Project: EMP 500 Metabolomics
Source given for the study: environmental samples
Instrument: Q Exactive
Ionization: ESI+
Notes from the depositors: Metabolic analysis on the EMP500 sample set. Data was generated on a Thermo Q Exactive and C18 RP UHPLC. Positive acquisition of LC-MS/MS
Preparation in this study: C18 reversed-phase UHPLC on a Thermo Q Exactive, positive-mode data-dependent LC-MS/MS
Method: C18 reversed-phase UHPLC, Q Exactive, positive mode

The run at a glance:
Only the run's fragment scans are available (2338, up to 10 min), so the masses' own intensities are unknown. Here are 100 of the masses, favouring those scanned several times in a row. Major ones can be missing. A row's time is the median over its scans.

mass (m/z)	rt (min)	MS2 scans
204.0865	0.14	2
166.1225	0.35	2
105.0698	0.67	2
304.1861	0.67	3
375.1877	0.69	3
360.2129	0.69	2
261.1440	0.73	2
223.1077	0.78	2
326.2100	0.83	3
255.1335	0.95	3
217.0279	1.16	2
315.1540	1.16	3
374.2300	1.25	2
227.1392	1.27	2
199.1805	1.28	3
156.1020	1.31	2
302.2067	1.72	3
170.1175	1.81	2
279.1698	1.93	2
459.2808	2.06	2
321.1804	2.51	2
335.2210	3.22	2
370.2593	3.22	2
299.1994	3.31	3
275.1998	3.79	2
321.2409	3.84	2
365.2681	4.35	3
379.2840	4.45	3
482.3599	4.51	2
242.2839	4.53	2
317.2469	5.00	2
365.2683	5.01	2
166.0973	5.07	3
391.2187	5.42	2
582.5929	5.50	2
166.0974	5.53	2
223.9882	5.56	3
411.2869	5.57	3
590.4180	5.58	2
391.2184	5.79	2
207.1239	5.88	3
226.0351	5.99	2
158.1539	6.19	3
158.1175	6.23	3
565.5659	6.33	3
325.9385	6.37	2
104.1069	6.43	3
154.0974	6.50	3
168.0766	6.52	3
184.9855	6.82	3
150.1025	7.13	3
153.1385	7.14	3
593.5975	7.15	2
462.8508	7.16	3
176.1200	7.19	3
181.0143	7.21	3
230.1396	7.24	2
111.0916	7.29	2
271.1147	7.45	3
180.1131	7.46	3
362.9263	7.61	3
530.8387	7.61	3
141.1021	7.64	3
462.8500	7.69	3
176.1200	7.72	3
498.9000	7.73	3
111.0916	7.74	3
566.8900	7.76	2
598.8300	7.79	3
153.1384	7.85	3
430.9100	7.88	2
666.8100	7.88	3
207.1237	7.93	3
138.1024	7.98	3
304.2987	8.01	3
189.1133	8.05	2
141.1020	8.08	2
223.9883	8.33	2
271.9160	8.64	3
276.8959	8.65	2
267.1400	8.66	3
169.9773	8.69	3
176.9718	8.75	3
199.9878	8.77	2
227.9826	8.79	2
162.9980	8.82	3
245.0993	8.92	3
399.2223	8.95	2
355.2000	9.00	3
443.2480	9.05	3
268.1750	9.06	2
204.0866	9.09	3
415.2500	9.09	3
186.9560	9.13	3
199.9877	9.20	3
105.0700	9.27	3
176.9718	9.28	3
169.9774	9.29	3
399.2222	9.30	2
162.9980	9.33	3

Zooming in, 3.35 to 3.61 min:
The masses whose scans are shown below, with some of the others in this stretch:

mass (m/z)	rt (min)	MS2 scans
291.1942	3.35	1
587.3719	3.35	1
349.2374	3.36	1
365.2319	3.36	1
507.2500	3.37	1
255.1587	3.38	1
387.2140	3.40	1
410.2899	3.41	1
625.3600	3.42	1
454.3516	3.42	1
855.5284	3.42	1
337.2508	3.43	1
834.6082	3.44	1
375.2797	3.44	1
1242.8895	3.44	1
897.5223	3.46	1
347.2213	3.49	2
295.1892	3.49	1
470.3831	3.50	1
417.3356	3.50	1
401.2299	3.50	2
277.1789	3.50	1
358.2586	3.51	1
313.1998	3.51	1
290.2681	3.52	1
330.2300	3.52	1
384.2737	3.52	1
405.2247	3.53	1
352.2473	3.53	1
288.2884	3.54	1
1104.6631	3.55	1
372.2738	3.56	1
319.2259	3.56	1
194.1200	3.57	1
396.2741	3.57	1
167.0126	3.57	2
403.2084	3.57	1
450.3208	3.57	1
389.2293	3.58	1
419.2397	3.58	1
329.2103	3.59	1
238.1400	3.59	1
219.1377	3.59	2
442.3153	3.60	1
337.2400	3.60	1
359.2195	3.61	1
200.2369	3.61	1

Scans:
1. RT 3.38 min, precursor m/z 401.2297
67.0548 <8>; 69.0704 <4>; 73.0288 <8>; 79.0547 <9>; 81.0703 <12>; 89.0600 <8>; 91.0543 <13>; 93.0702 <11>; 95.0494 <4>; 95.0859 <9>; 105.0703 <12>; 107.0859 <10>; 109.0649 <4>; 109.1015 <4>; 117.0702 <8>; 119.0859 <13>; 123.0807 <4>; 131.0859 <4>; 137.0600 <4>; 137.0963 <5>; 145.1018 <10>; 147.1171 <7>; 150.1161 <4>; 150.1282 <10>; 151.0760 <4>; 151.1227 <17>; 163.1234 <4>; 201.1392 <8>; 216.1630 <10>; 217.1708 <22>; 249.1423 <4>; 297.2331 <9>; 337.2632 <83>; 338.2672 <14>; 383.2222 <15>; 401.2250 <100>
Fragments with one fitting formula: 163.1234 C10H15N2+, 151.1227 C9H15N2+, 150.1282 C10H16N+, 147.1171 C11H15+, 145.1018 C11H13+, 137.0963 C9H13O+, 123.0807 C8H11O+, 119.0859 C9H11+, 117.0702 C9H9+, 107.0859 C8H11+, 105.0703 C8H9+, 95.0859 C7H11+, 93.0702 C7H9+, 91.0543 C7H7+, 89.0600 C4H9O2+, 81.0703 C6H9+, 79.0547 C6H7+, 73.0288 C3H5O2+, 67.0548 C5H7+. Often a marker: 91.0543 (benzyl or tropylium); isomers are possible.

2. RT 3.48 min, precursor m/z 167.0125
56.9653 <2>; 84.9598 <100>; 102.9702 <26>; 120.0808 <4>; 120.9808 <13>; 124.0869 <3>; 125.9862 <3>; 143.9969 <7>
Reads as inorganic or metal-containing ion.

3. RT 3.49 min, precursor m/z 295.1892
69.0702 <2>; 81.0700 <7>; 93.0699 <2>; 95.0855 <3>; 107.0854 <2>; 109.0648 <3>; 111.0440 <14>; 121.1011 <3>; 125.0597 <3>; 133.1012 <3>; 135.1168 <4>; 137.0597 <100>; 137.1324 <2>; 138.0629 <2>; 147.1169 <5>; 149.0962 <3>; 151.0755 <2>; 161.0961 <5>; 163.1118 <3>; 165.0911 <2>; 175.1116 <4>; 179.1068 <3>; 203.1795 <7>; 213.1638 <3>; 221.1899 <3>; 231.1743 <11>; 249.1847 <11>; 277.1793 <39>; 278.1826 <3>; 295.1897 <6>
Composition C17H27O4+; not identified further.
Assigned peaks:
  81.0700 = C6H9+
  111.0440 = C6H7O2+
  135.1168 = C10H15+
  137.0597 = C8H9O2+
  147.1169 = C11H15+
  161.0961 = C11H13O+
  175.1116 = C12H15O+
  203.1795 = C15H23+ loss of C2H4O4
  231.1743 = C16H23O+ loss of CH2O2 + H2O
  249.1847 = C16H25O2+ loss of CH2O2
  277.1793 = C17H25O3+ loss of H2O
  295.1897 = C17H27O4+ precursor

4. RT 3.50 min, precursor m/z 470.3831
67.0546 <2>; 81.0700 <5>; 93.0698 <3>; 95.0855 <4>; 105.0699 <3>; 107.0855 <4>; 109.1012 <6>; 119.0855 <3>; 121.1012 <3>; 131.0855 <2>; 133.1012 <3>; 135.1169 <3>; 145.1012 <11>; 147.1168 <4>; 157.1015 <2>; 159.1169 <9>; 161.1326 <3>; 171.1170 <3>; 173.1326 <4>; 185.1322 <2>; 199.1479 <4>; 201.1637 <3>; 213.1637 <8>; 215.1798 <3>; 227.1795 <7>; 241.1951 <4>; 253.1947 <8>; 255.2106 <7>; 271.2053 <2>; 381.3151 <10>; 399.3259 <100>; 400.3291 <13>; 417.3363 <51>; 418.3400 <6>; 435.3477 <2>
[M+NH4]+ of C27H48O5: Latimerol, CC(CCCC(CO)CO)C1CCC2C3C(O)CC4CC(O)CCC4(C)C3CC(O)C12C, or an isomer much like it.
Assigned peaks:
  81.0700 = C6H9+
  107.0855 = C8H11+
  109.1012 = C8H13+
  145.1012 = C11H13+
  147.1168 = C11H15+
  159.1169 = C12H15+
  213.1637 = C16H21+
  227.1795 = C17H23+
  241.1951 = C18H25+
  253.1947 = C19H25+
  255.2106 = C19H27+
  381.3151 = C27H41O+
  399.3259 = C27H43O2+
  417.3363 = C27H45O3+ loss of 2 H2O + NH3
Structure candidates for C27H48O5 [M+NH4]+, most likely first:
  Latimerol, CC(CCCC(CO)CO)C1CCC2C3C(O)CC4CC(O)CCC4(C)C3CC(O)C12C 14%
  other 86%

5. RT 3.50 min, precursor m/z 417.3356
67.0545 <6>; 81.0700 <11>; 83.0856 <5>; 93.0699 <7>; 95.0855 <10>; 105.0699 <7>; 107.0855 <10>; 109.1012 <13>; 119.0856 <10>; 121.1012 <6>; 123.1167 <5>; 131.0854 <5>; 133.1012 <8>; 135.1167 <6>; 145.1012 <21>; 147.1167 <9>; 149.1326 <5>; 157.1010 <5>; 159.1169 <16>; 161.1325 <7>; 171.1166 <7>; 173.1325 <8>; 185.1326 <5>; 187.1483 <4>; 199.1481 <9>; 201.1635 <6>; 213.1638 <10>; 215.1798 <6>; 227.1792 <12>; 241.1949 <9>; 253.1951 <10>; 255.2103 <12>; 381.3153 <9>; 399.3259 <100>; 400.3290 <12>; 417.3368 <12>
Comes out with scan 4, and together they fit one molecule, C27H48O5, as [M+NH4]+ there and [M+H-2H2O]+ here. That would make the ion C27H45O3+.
Assigned peaks:
  67.0545 = C5H7+
  81.0700 = C6H9+
  83.0856 = C6H11+
  93.0699 = C7H9+
  95.0855 = C7H11+
  105.0699 = C8H9+
  107.0855 = C8H11+
  109.1012 = C8H13+
  119.0856 = C9H11+
  121.1012 = C9H13+
  123.1167 = C9H15+
  131.0854 = C10H11+
  133.1012 = C10H13+
  135.1167 = C10H15+
  145.1012 = C11H13+
  147.1167 = C11H15+
  149.1326 = C11H17+
  157.1010 = C12H13+
  159.1169 = C12H15+
  161.1325 = C12H17+
  171.1166 = C13H15+
  173.1325 = C13H17+
  185.1326 = C14H17+
  187.1483 = C14H19+
  199.1481 = C15H19+
  201.1635 = C15H21+
  213.1638 = C16H21+
  215.1798 = C16H23+
  227.1792 = C17H23+
  241.1949 = C18H25+
  255.2103 = C19H27+
  381.3153 = C27H41O+ loss of 2 H2O
  399.3259 = C27H43O2+ loss of H2O
  417.3368 = C27H45O3+ precursor

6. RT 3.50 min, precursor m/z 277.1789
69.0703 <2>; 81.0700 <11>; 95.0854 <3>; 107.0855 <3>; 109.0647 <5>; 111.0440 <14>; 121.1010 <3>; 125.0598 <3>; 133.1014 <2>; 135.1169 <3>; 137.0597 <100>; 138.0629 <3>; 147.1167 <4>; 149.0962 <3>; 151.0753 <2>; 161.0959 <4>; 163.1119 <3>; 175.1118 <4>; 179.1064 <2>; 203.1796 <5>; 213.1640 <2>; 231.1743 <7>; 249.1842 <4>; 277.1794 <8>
Composition C17H25O3+; not identified further.
Assigned peaks:
  81.0700 = C6H9+
  109.0647 = C7H9O+
  111.0440 = C6H7O2+
  137.0597 = C8H9O2+
  147.1167 = C11H15+
  161.0959 = C11H13O+
  203.1796 = C15H23+ loss of C2H2O3
  231.1743 = C16H23O+ loss of CH2O2
  277.1794 = C17H25O3+ precursor

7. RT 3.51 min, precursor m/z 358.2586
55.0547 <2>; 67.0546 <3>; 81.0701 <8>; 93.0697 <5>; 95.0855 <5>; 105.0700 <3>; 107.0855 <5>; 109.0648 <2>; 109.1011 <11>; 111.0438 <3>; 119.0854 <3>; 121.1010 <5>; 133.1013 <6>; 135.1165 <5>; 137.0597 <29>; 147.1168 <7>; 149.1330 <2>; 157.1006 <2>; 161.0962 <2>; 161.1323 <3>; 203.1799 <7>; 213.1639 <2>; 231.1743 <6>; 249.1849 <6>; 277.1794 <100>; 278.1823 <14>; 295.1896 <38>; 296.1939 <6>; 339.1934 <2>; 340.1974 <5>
Ion C19H36NO5+, likely [M+NH4]+ of C19H32O5; structure open.
Assigned peaks:
  81.0701 = C6H9+
  93.0697 = C7H9+
  95.0855 = C7H11+
  107.0855 = C8H11+
  109.1011 = C8H13+
  121.1010 = C9H13+
  133.1013 = C10H13+
  135.1165 = C10H15+
  137.0597 = C8H9O2+
  147.1168 = C11H15+
  231.1743 = C16H23O+
  249.1849 = C16H25O2+
  277.1794 = C17H25O3+
  295.1896 = C17H27O4+
Structure candidates for C19H32O5 [M+NH4]+, most likely first:
  COC(=O)CCCCCCCCCCC1(OC)OC(=O)C(C)=C1C 34%
  COC1(OC)CC(=O)C(CCCCCCCCCCO)=C(C)C1=O 4%
  other 62%

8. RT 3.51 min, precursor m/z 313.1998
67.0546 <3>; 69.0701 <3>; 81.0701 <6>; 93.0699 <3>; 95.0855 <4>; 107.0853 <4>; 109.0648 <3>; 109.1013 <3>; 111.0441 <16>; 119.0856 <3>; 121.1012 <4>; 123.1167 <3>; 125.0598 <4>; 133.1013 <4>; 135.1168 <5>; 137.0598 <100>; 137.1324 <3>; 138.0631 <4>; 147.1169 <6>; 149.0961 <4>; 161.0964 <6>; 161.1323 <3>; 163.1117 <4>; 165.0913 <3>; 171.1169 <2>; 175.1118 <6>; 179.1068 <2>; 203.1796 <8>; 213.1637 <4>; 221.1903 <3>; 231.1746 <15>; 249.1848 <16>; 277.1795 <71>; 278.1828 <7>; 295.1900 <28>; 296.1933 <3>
Composition C17H29O5+; not identified further.
Assigned peaks:
  81.0701 = C6H9+
  111.0441 = C6H7O2+
  121.1012 = C9H13+
  133.1013 = C10H13+
  135.1168 = C10H15+
  137.0598 = C8H9O2+
  147.1169 = C11H15+
  149.0961 = C10H13O+
  161.0964 = C11H13O+
  203.1796 = C15H23+
  231.1746 = C16H23O+
  249.1848 = C16H25O2+ loss of CH2O2 + H2O
  277.1795 = C17H25O3+ loss of 2 H2O
  295.1900 = C17H27O4+ loss of H2O

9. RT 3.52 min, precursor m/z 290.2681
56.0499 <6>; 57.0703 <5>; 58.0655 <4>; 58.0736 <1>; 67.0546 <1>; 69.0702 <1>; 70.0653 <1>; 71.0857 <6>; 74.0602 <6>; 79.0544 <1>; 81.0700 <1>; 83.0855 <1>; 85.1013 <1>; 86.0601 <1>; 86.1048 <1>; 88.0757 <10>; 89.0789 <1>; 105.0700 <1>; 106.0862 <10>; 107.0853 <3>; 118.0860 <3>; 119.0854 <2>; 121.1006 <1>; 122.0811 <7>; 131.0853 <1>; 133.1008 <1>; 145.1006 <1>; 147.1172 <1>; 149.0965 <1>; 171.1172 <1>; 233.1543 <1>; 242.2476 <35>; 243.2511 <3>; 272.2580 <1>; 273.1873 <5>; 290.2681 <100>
Ion formula probably C16H36NO3+.
Assigned peaks:
  56.0499 = C3H6N+
  57.0703 = C4H9+
  58.0655 = C3H8N+
  71.0857 = C5H11+
  74.0602 = C3H8NO+
  88.0757 = C4H10NO+
  106.0862 = C4H12NO2+
  107.0853 = C8H11+
  118.0860 = C5H12NO2+
  119.0854 = C9H11+
  122.0811 = C4H12NO3+
  242.2476 = C15H32NO+ loss of CH4O2
  290.2681 = C16H36NO3+ precursor
Structure candidates for C16H32O3 [M+NH4]+, most likely first:
  hydroxyhexadecanoate, CCCCCCCCCCCCCCC(O)C(=O)O 7%
  16-hydroxypalmitic acid, O=C(O)CCCCCCCCCCCCCCCO 5%
  other 88%

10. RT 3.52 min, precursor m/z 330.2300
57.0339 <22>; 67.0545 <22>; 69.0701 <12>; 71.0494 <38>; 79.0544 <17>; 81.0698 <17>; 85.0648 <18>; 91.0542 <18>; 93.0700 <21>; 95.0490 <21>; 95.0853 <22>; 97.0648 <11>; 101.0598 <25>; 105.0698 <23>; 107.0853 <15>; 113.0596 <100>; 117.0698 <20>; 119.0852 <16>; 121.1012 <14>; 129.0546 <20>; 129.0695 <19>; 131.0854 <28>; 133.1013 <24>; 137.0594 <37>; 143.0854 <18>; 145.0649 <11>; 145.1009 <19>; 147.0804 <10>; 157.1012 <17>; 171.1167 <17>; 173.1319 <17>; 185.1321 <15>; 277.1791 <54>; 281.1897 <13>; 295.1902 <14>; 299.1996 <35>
Fragments with one fitting formula: 129.0695 C10H9+, 129.0546 C6H9O3+, 121.1012 C9H13+, 119.0852 C9H11+, 117.0698 C9H9+, 113.0596 C6H9O2+, 107.0853 C8H11+, 105.0698 C8H9+, 101.0598 C5H9O2+, 97.0648 C6H9O+, 95.0853 C7H11+, 93.0700 C7H9+, 91.0542 C7H7+, 85.0648 C5H9O+, 81.0698 C6H9+, 79.0544 C6H7+, 71.0494 C4H7O+, 69.0701 C5H9+, 67.0545 C5H7+, 57.0339 C3H5O+. Often a marker: 91.0542 (benzyl or tropylium); isomers are possible.

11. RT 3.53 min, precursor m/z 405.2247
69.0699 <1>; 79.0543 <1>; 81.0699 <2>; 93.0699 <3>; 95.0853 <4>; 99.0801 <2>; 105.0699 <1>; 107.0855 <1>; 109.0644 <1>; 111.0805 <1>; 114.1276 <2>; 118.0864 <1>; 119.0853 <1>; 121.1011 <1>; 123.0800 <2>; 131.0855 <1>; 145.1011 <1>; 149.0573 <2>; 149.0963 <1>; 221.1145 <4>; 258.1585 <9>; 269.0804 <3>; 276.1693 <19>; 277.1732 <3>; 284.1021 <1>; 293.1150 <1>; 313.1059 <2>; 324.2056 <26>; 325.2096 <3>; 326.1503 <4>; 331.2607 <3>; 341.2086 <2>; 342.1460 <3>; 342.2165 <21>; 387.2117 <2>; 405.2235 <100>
Fragments with one fitting formula: 119.0853 C9H11+, 114.1276 C7H16N+, 107.0855 C8H11+, 95.0853 C7H11+, 93.0699 C7H9+, 81.0699 C6H9+.

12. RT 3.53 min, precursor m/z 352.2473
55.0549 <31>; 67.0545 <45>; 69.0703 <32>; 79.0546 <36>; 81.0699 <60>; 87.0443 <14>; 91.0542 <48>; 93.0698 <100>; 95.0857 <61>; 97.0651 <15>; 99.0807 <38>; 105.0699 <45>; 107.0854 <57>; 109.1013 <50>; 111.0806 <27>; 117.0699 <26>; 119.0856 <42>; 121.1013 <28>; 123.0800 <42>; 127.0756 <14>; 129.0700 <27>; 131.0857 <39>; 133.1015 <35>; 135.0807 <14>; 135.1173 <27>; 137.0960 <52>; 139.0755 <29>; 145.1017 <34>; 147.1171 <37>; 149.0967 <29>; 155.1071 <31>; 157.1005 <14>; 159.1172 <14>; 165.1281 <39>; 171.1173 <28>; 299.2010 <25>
Ion C20H34NO4+, likely [M+NH4]+ of C20H30O4; structure open.
Assigned peaks:
  55.0549 = C4H7+
  67.0545 = C5H7+
  69.0703 = C5H9+
  79.0546 = C6H7+
  81.0699 = C6H9+
  87.0443 = C4H7O2+
  91.0542 = C7H7+
  93.0698 = C7H9+
  95.0857 = C7H11+
  97.0651 = C6H9O+
  99.0807 = C6H11O+
  105.0699 = C8H9+
  107.0854 = C8H11+
  109.1013 = C8H13+
  111.0806 = C7H11O+
  117.0699 = C9H9+
  119.0856 = C9H11+
  121.1013 = C9H13+
  123.0800 = C8H11O+
  127.0756 = C7H11O2+
  129.0700 = C10H9+
  131.0857 = C10H11+
  133.1015 = C10H13+
  135.0807 = C9H11O+
  135.1173 = C10H15+
  137.0960 = C9H13O+
  139.0755 = C8H11O2+
  145.1017 = C11H13+
  147.1171 = C11H15+
  149.0967 = C10H13O+
  155.1071 = C9H15O2+
  157.1005 = C12H13+
  159.1172 = C12H15+
  165.1281 = C11H17O+
  171.1173 = C13H15+
  299.2010 = C20H27O2+ loss of 2 H2O + NH3

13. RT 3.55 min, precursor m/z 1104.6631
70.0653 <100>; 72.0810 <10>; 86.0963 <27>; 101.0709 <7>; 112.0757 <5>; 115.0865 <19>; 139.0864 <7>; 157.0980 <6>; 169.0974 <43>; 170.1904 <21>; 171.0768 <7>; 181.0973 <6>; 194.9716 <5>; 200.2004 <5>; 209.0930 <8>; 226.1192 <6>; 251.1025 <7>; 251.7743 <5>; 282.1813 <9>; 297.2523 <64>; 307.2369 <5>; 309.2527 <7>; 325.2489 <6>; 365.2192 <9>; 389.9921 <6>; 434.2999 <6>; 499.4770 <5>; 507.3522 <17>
Fragments with one fitting formula: 170.1904 C11H24N+, 169.0974 C8H13N2O2+, 115.0865 C5H11N2O+, 101.0709 C4H9N2O+, 86.0963 C5H12N+, 72.0810 C4H10N+, 70.0653 C4H8N+. Often a marker: 86.0963 (leucine or isoleucine immonium), 70.0653 (proline immonium); isomers are possible.

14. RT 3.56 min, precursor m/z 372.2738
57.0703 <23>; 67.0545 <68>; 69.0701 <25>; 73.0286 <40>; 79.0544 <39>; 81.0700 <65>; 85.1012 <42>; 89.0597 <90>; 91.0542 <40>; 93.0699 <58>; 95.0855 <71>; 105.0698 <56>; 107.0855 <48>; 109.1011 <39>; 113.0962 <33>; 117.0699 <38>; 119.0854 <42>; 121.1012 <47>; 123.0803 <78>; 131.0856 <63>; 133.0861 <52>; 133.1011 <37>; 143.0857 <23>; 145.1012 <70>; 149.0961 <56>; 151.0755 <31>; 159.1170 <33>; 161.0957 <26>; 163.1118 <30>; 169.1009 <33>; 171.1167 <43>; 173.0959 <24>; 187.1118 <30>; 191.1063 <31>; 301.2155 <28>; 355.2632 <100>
Ion C20H38NO5+, likely [M+NH4]+ of C20H34O5; structure open.
Assigned peaks:
  57.0703 = C4H9+
  67.0545 = C5H7+
  69.0701 = C5H9+
  73.0286 = C3H5O2+
  79.0544 = C6H7+
  81.0700 = C6H9+
  85.1012 = C6H13+
  91.0542 = C7H7+
  93.0699 = C7H9+
  95.0855 = C7H11+
  105.0698 = C8H9+
  107.0855 = C8H11+
  109.1011 = C8H13+
  113.0962 = C7H13O+
  117.0699 = C9H9+
  119.0854 = C9H11+
  121.1012 = C9H13+
  123.0803 = C8H11O+
  131.0856 = C10H11+
  133.1011 = C10H13+
  143.0857 = C11H11+
  145.1012 = C11H13+
  149.0961 = C10H13O+
  151.0755 = C9H11O2+
  159.1170 = C12H15+
  161.0957 = C11H13O+
  163.1118 = C11H15O+
  169.1009 = C13H13+
  171.1167 = C13H15+
  173.0959 = C12H13O+
  187.1118 = C13H15O+
  191.1063 = C12H15O2+
  301.2155 = C20H29O2+

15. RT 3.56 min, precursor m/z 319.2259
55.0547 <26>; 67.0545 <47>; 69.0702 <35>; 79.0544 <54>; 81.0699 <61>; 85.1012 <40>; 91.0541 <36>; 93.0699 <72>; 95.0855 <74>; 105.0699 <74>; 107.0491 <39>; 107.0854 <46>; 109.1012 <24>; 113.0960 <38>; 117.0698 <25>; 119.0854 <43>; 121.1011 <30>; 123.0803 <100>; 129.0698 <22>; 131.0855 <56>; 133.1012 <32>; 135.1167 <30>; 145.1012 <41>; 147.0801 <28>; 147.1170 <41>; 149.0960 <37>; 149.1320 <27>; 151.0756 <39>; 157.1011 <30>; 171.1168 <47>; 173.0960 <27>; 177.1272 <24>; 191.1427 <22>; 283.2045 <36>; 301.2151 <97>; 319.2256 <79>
Composition C20H31O3+; not identified further.
Assigned peaks:
  55.0547 = C4H7+
  67.0545 = C5H7+
  69.0702 = C5H9+
  79.0544 = C6H7+
  81.0699 = C6H9+
  85.1012 = C6H13+
  91.0541 = C7H7+
  93.0699 = C7H9+
  95.0855 = C7H11+
  105.0699 = C8H9+
  107.0491 = C7H7O+
  107.0854 = C8H11+
  109.1012 = C8H13+
  113.0960 = C7H13O+
  117.0698 = C9H9+
  119.0854 = C9H11+
  121.1011 = C9H13+
  123.0803 = C8H11O+
  129.0698 = C10H9+
  131.0855 = C10H11+
  133.1012 = C10H13+
  135.1167 = C10H15+
  145.1012 = C11H13+
  147.0801 = C10H11O+
  147.1170 = C11H15+
  149.0960 = C10H13O+
  149.1320 = C11H17+
  151.0756 = C9H11O2+
  157.1011 = C12H13+
  171.1168 = C13H15+
  173.0960 = C12H13O+
  177.1272 = C12H17O+
  191.1427 = C13H19O+
  283.2045 = C20H27O+ loss of 2 H2O
  301.2151 = C20H29O2+ loss of H2O
  319.2256 = C20H31O3+ precursor

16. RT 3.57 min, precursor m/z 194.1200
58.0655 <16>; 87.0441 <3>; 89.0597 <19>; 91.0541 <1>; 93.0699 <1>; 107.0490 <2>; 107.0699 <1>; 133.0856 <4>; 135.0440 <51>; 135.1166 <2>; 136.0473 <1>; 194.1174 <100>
Ion C11H16NO2+, likely [M+H]+ of C11H15NO2; structure open.
Assigned peaks:
  58.0655 = C3H8N+
  87.0441 = C4H7O2+
  135.0440 = C8H7O2+ loss of C3H9N
  194.1174 = C11H16NO2+ precursor
Structure candidates for C11H15NO2 [M+H]+, most likely first:
  Butyl 4-aminobenzoate, CCCCOC(=O)c1ccc(N)cc1 20%
  pentyl pyridine-4-carboxylate, CCCCCOC(=O)c1ccncc1 4%
  other 76%

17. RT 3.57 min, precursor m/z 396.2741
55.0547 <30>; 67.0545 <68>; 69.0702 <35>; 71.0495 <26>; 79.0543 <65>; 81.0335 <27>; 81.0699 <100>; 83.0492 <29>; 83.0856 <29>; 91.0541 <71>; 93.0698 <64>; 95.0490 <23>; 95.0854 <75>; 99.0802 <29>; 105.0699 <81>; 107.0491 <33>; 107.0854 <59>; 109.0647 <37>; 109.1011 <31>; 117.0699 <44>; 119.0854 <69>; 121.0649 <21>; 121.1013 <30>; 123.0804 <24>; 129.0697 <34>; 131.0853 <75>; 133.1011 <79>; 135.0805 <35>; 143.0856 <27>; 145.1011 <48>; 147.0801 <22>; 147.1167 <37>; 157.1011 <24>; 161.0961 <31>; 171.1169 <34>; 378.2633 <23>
Composition C22H38NO5+; not identified further.
Assigned peaks:
  55.0547 = C4H7+
  67.0545 = C5H7+
  69.0702 = C5H9+
  71.0495 = C4H7O+
  79.0543 = C6H7+
  81.0335 = C5H5O+
  81.0699 = C6H9+
  83.0492 = C5H7O+
  83.0856 = C6H11+
  91.0541 = C7H7+
  93.0698 = C7H9+
  95.0490 = C6H7O+
  95.0854 = C7H11+
  99.0802 = C6H11O+
  105.0699 = C8H9+
  107.0491 = C7H7O+
  107.0854 = C8H11+
  109.0647 = C7H9O+
  109.1011 = C8H13+
  117.0699 = C9H9+
  119.0854 = C9H11+
  121.0649 = C8H9O+
  121.1013 = C9H13+
  123.0804 = C8H11O+
  129.0697 = C10H9+
  131.0853 = C10H11+
  133.1011 = C10H13+
  135.0805 = C9H11O+
  143.0856 = C11H11+
  145.1011 = C11H13+
  147.0801 = C10H11O+
  147.1167 = C11H15+
  157.1011 = C12H13+
  161.0961 = C11H13O+
  171.1169 = C13H15+
  378.2633 = C22H36NO4+ loss of H2O

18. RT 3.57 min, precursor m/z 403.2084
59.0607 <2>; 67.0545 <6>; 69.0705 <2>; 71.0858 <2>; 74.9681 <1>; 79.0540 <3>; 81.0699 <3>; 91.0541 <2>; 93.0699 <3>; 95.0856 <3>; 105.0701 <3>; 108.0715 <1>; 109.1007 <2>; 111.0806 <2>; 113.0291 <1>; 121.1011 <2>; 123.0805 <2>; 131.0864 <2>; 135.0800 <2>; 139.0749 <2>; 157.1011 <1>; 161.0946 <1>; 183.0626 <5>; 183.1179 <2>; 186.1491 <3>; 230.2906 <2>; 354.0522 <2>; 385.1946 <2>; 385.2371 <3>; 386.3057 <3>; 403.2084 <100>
Ion formula probably C21H32NaO6+.
Assigned peaks:
  67.0545 = C5H7+
  69.0705 = C5H9+
  71.0858 = C5H11+
  79.0540 = C6H7+
  81.0699 = C6H9+
  91.0541 = C7H7+
  93.0699 = C7H9+
  95.0856 = C7H11+
  105.0701 = C8H9+
  109.1007 = C8H13+
  111.0806 = C7H11O+
  121.1011 = C9H13+
  123.0805 = C8H11O+
  131.0864 = C10H11+
  135.0800 = C9H11O+
  139.0749 = C8H11O2+
  157.1011 = C12H13+
  161.0946 = C9H14NaO+
  183.0626 = C7H12NaO4+
  403.2084 = C21H32NaO6+ precursor

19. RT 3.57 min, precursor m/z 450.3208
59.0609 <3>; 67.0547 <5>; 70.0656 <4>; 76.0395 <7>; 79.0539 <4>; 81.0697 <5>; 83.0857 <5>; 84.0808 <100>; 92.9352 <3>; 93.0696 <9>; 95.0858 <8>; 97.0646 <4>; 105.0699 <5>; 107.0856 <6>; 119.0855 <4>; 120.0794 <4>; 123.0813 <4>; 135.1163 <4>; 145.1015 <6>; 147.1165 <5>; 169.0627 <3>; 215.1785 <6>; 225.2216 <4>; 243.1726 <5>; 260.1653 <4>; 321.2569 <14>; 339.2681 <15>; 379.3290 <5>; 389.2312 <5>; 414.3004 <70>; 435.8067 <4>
Likely glycodeoxycholic acid, CC(CCC(=O)NCC(=O)O)C1CCC2C3CCC4CC(O)CCC4(C)C3CC(O)C12C (C26H43NO5, [M+H]+).
Assigned peaks:
  67.0547 = C5H7+
  76.0395 = C2H6NO2+
  81.0697 = C6H9+
  83.0857 = C6H11+
  84.0808 = C5H10N+
  93.0696 = C7H9+
  95.0858 = C7H11+
  105.0699 = C8H9+
  107.0856 = C8H11+
  119.0855 = C9H11+
  145.1015 = C11H13+
  147.1165 = C11H15+
  215.1785 = C16H23+
  225.2216 = C15H29O+
  260.1653 = C16H22NO2+
  321.2569 = C24H33+
  339.2681 = C24H35O+
  414.3004 = C26H40NO3+ loss of 2 H2O
Structure candidates for C26H43NO5 [M+H]+, most likely first:
  glycodeoxycholic acid, CC(CCC(=O)NCC(=O)O)C1CCC2C3CCC4CC(O)CCC4(C)C3CC(O)C12C 80%
  other 20%

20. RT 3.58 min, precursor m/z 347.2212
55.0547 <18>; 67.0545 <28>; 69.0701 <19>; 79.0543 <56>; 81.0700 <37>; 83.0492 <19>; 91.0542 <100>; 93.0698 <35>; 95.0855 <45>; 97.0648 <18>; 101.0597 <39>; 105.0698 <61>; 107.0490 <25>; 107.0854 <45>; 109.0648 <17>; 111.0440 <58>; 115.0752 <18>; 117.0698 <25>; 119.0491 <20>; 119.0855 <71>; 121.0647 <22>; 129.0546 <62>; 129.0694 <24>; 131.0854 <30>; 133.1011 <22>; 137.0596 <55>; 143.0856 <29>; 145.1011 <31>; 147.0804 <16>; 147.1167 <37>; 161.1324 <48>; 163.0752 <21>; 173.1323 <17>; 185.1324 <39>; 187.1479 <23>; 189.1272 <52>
Composition C21H31O4+; not identified further.
Assigned peaks:
  55.0547 = C4H7+
  67.0545 = C5H7+
  69.0701 = C5H9+
  79.0543 = C6H7+
  81.0700 = C6H9+
  83.0492 = C5H7O+
  91.0542 = C7H7+
  93.0698 = C7H9+
  95.0855 = C7H11+
  97.0648 = C6H9O+
  101.0597 = C5H9O2+
  105.0698 = C8H9+
  107.0490 = C7H7O+
  107.0854 = C8H11+
  109.0648 = C7H9O+
  111.0440 = C6H7O2+
  115.0752 = C6H11O2+
  117.0698 = C9H9+
  119.0491 = C8H7O+
  119.0855 = C9H11+
  121.0647 = C8H9O+
  129.0546 = C6H9O3+
  129.0694 = C10H9+
  131.0854 = C10H11+
  133.1011 = C10H13+
  137.0596 = C8H9O2+
  143.0856 = C11H11+
  145.1011 = C11H13+
  147.0804 = C10H11O+
  147.1167 = C11H15+
  161.1324 = C12H17+
  163.0752 = C10H11O2+
  173.1323 = C13H17+
  185.1324 = C14H17+
  187.1479 = C14H19+
  189.1272 = C13H17O+

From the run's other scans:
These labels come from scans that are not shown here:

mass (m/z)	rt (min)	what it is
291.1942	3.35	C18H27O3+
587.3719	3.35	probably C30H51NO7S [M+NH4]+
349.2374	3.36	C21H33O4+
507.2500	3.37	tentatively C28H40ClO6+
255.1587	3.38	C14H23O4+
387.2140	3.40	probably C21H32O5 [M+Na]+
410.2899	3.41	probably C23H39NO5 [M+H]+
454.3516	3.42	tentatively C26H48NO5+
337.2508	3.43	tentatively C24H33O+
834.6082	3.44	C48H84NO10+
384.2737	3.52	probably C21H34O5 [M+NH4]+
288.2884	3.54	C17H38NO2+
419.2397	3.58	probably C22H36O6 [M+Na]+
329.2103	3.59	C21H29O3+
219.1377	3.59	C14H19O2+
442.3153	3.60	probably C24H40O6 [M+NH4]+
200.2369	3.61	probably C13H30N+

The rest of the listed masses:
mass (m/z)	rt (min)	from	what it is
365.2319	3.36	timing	probably [M+H]+ of the molecule that gives 387.2140 (C21H32O5)
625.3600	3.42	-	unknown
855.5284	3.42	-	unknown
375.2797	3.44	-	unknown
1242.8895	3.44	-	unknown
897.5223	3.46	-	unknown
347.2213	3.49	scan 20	C21H31O4+
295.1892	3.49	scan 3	C17H27O4+
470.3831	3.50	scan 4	Latimerol or an isomer, C27H48O5 [M+NH4]+
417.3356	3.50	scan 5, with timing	probably [M+H-2H2O]+ of the molecule that gives 470.3831 (Latimerol or an isomer)
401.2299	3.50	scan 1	unknown
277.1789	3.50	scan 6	C17H25O3+
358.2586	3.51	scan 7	probably C19H32O5 [M+NH4]+
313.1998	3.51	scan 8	C17H29O5+
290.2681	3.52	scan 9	tentatively C16H36NO3+
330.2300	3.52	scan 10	unknown
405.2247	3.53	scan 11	unknown
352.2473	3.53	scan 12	probably C20H30O4 [M+NH4]+
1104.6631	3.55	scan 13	unknown
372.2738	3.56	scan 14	probably C20H34O5 [M+NH4]+
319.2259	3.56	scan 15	C20H31O3+
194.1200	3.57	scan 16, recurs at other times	probably C11H15NO2 [M+H]+ (perhaps background, or a peak's tail)
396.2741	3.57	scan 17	C22H38NO5+
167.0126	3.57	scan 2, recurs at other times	probably an inorganic or metal-containing ion (perhaps background, or a peak's tail)
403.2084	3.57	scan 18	tentatively C21H32NaO6+
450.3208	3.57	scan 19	likely glycodeoxycholic acid, C26H43NO5 [M+H]+
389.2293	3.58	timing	probably [M+Na]+ of the molecule that gives 384.2737 (C21H34O5)
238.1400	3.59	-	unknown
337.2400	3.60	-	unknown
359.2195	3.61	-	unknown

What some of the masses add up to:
- At 3.40 min, 2 masses probably come from one molecule, C21H32O5: 387.2140 [M+Na]+ and 365.2319 [M+H]+.
- At 3.50 min, 2 masses probably come from one molecule, Latimerol or an isomer (C27H48O5): 470.3831 [M+NH4]+ and 417.3356 [M+H-2H2O]+.
- At 3.52 min, 2 masses probably come from one molecule, C21H34O5: 384.2737 [M+NH4]+ and 389.2293 [M+Na]+.